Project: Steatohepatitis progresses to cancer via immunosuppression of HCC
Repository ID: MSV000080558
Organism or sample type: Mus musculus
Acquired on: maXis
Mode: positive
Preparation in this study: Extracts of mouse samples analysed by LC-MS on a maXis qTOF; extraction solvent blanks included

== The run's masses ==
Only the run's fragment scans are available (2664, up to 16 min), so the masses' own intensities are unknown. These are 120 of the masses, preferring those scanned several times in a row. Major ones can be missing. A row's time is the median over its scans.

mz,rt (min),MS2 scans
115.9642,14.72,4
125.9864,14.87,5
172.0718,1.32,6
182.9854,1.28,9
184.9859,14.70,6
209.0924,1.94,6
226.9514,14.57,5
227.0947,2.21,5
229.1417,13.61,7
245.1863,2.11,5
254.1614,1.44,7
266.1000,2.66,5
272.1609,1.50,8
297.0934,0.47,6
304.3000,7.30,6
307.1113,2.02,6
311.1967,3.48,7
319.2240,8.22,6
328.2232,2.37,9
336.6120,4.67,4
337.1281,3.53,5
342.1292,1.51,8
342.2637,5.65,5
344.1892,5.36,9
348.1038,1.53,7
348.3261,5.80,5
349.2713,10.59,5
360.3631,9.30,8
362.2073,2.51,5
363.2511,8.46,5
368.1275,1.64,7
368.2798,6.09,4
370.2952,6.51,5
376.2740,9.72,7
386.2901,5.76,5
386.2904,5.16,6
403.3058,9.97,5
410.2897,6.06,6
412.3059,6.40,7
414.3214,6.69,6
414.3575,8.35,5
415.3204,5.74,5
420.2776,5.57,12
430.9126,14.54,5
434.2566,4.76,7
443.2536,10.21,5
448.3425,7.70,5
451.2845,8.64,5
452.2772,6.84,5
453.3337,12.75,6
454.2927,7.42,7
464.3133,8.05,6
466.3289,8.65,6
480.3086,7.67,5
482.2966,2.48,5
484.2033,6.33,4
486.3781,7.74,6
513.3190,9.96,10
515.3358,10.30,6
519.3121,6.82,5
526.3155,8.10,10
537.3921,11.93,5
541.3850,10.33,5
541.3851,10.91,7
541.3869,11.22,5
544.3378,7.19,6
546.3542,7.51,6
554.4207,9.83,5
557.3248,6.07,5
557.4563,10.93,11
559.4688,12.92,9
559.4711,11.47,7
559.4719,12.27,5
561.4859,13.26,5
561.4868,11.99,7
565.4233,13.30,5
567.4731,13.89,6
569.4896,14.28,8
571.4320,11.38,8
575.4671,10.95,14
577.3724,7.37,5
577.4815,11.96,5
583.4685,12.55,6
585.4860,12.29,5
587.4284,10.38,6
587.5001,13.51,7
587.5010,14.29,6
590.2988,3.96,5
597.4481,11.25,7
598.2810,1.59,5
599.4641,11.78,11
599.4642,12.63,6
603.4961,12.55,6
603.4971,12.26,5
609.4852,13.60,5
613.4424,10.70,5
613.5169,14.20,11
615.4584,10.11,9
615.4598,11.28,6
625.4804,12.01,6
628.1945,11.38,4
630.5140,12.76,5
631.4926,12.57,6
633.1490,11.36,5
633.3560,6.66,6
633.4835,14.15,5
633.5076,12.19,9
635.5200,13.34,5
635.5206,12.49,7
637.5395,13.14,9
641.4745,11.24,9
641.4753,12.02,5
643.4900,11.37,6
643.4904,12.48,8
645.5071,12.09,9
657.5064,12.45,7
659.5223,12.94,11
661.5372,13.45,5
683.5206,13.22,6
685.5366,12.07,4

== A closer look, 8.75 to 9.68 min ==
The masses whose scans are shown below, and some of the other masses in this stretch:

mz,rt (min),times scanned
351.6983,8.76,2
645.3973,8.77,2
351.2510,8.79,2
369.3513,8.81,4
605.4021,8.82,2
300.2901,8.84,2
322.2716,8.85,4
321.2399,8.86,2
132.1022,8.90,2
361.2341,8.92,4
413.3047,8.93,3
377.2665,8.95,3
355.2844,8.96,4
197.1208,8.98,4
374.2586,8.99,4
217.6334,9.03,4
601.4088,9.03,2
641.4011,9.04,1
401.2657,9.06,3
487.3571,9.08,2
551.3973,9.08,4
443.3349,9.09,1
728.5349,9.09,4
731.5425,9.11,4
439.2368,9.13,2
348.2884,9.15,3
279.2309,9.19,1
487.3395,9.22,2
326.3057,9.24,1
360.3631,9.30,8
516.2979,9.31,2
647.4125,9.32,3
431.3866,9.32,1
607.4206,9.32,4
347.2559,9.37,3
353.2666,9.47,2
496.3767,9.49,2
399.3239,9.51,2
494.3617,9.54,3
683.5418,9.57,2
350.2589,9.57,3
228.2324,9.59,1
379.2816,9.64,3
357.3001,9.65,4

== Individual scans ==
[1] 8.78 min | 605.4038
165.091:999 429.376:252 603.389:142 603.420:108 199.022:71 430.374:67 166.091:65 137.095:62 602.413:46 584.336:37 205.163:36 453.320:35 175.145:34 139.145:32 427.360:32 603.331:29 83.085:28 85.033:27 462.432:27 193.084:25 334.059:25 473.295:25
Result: Tentative composition C35H57O8+. A better scan would help confirm this. Estimated probability 0.79.
Annotated peaks: 429.376 C29H49O2+ | 199.022 C8H7O6+ | 165.091 C10H13O2+ | 137.095 C9H13O+

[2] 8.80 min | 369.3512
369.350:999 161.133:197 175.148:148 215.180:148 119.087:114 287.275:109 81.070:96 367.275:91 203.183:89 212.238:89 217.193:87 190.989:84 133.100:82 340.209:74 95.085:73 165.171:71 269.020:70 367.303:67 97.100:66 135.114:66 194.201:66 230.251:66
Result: Tentative composition C27H45+.

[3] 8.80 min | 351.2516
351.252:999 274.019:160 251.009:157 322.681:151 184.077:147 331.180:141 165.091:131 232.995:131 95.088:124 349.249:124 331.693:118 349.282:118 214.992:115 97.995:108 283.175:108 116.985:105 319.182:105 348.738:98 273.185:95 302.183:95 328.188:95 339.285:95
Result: Tentative composition C19H36NaO4+. Another ion of the same compound would help confirm this. Much of the strong signal is not assigned to this ion.

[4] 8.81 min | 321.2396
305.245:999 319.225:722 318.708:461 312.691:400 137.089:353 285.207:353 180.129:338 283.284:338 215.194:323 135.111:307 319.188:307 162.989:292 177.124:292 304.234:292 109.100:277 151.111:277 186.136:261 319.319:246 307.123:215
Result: Tentative composition C20H33O3+. A better scan would help confirm this.

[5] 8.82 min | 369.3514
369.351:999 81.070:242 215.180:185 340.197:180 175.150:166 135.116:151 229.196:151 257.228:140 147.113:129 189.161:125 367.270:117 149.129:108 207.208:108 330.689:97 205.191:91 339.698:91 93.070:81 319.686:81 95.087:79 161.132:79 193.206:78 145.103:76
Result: Tentative composition C27H45+.

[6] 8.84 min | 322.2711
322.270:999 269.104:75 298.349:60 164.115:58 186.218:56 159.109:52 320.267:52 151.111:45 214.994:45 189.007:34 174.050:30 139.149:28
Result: Tentative composition C20H36NO2+. A better scan would help confirm this.

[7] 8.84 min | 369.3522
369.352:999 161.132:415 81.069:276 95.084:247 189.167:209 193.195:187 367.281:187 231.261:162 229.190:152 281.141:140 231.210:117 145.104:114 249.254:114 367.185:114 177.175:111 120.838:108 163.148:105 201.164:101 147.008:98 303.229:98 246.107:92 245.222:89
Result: Composition C27H45+; not identified further. A better scan would help confirm this.

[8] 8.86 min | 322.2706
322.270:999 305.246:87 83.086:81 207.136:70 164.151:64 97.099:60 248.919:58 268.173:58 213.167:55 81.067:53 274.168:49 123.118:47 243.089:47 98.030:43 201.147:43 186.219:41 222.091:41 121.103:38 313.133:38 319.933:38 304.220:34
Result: Tentative composition C20H36NO2+. A better scan would help confirm this.

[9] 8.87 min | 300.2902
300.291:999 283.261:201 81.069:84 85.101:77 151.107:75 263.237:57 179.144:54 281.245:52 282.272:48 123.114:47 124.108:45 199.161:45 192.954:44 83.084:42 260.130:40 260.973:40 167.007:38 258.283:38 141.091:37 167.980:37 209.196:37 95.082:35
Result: Composition C18H38NO2+; not identified further.

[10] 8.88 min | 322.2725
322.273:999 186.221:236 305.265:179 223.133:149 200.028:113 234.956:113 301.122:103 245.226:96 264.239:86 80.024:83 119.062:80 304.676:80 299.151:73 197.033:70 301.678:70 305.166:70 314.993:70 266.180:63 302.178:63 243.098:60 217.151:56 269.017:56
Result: Tentative composition C20H36NO2+. A better scan would help confirm this.

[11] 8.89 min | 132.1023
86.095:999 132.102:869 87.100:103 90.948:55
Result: Tentatively Leucine, CC(C)CC(N)C(=O)O or a related isomer (C6H13NO2, [M+H]+). Estimated probability 0.60. Likely class: Carboxylic acids and derivatives.
Annotated peaks: 132.102 C6H14NO2+ (precursor) | 86.095 C5H12N+ (CH2O2 lost)

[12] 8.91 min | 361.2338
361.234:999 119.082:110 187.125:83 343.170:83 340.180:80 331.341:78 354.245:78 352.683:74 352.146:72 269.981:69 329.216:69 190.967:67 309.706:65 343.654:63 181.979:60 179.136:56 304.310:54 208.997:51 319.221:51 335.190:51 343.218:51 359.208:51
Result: Tentative composition C22H33O4+. A better scan would help confirm this.

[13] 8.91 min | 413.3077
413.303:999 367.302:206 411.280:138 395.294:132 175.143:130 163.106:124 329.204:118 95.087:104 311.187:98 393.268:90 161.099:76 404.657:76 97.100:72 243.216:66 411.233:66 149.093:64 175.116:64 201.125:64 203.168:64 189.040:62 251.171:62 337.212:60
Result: Composition C27H41O3+; not identified further. A better scan would help confirm this.

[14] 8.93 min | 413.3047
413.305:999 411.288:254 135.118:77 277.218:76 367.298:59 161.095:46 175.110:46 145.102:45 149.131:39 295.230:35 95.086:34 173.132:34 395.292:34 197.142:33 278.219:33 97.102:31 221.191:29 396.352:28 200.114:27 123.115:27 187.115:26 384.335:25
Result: Tentative composition C27H41O3+. Estimated probability 0.82.
Annotated peaks: 413.305 C27H41O3+ (precursor) | 395.292 C27H39O2+ (H2O lost) | 367.298 C26H39O+ (CH2O2 lost) | 277.218 C18H29O2+ | 221.191 C15H25O+ | 175.110 C12H15O+ | 173.132 C13H17+ | 161.095 C11H13O+ | 149.131 C11H17+ | 145.102 C11H13+ | 135.118 C10H15+ | 123.115 C9H15+ | 97.102 C7H13+ | 95.086 C7H11+

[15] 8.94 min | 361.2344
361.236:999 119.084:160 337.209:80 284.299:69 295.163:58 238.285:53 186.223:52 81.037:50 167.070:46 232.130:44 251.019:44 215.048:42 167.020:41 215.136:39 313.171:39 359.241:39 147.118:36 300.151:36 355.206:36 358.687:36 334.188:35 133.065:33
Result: Tentative composition C22H33O4+. A better scan would help confirm this.

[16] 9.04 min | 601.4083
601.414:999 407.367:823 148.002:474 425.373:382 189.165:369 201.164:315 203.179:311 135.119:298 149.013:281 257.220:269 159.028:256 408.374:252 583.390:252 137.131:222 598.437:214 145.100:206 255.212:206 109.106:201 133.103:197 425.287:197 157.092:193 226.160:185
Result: Tentative composition C36H57O7+.

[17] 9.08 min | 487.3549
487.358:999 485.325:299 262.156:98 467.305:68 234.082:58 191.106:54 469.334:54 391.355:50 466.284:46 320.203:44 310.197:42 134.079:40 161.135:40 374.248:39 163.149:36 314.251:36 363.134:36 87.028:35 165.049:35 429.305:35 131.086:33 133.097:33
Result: Small ions: 163.149 C12H19+, 134.079 C5H12NO3+, 131.086 C10H11+.

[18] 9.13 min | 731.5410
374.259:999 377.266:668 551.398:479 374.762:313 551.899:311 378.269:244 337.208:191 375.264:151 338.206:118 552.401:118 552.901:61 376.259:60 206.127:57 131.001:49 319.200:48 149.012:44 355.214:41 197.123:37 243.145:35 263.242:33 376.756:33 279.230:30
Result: Composition C42H76NaO8+; not identified further. Estimated probability 0.90.
Annotated peaks: 551.398 C32H55O7+ | 355.214 C19H31O6+

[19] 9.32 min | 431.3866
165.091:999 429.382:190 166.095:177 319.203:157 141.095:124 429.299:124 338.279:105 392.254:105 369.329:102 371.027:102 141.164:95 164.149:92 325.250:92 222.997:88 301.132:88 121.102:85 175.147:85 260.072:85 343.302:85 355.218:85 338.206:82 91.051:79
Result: Small ions: 141.164 C10H21+, 121.102 C9H13+. Ranked ion formulas (unconfirmed): C29H51O2+ 0.16.

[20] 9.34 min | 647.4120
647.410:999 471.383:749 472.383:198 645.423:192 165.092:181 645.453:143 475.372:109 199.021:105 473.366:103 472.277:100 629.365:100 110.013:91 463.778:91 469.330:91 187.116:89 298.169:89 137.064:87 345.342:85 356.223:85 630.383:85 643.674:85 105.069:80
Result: Mass differences fit NH3 to 630.383, C6H8O6 to 471.383.

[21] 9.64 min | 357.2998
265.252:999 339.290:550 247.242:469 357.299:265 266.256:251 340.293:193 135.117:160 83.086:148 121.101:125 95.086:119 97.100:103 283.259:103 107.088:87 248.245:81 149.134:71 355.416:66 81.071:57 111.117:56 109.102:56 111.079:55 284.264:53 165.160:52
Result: Tentative: MG 18:1 (C21H40O4, [M+H]+). (monoacylglycerol).
Annotated peaks: 357.299 C21H41O4+ (precursor) | 339.290 C21H39O3+ (H2O lost) | 265.252 C18H33O+ (C3H8O3 lost) | 247.242 C18H31+ | 149.134 C11H17+ | 135.117 C10H15+ | 121.101 C9H13+ | 111.117 C8H15+ | 111.079 C7H11O+ | 109.102 C8H13+ | 97.100 C7H13+ | 95.086 C7H11+ | 83.086 C6H11+ | 81.071 C6H9+

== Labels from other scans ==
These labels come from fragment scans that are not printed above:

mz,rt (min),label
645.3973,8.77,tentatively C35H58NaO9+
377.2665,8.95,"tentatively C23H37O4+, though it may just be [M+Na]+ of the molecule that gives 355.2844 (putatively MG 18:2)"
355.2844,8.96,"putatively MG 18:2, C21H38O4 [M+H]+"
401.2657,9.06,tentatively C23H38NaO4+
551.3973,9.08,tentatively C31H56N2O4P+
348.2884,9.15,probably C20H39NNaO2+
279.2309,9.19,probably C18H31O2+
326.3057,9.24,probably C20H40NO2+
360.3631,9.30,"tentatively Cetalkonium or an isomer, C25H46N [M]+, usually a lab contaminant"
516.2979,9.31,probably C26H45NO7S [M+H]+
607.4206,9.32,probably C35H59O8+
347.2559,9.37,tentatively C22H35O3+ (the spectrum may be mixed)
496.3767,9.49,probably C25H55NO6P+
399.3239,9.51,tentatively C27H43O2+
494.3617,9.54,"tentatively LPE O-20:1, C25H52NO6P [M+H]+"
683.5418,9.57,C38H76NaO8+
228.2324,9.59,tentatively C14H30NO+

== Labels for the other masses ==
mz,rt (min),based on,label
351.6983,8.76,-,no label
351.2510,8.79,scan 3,tentatively C19H36NaO4+ (the spectrum may be mixed)
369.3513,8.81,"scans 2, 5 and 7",tentatively C27H45+
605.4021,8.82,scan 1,tentatively C35H57O8+
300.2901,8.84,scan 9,probably C18H38NO2+
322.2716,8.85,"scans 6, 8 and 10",tentatively C20H36NO2+
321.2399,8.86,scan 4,tentatively C20H33O3+
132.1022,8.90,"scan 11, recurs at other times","tentatively Leucine or an isomer, C6H13NO2 [M+H]+ (perhaps background, or a peak's tail)"
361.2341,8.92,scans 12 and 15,tentatively C22H33O4+
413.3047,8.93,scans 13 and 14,probably C27H41O3+
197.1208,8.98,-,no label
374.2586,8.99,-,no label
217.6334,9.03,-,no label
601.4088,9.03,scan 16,tentatively C36H57O7+
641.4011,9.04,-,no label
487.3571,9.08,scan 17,no label
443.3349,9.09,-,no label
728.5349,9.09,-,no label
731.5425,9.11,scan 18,C42H76NaO8+
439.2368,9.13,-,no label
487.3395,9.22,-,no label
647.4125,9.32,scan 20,no label
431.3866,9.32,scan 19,no label
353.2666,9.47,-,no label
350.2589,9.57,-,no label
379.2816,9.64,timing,probably [M+Na]+ of the molecule that gives 357.3001 (tentatively MG 18:1 or an isomer)
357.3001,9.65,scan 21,"tentatively MG 18:1 or an isomer, C21H40O4 [M+H]+"

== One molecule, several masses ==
- At 9.65 min, 2 masses probably come from one molecule, tentatively MG 18:1 or an isomer (C21H40O4): 357.3001 [M+H]+ and 379.2816 [M+Na]+.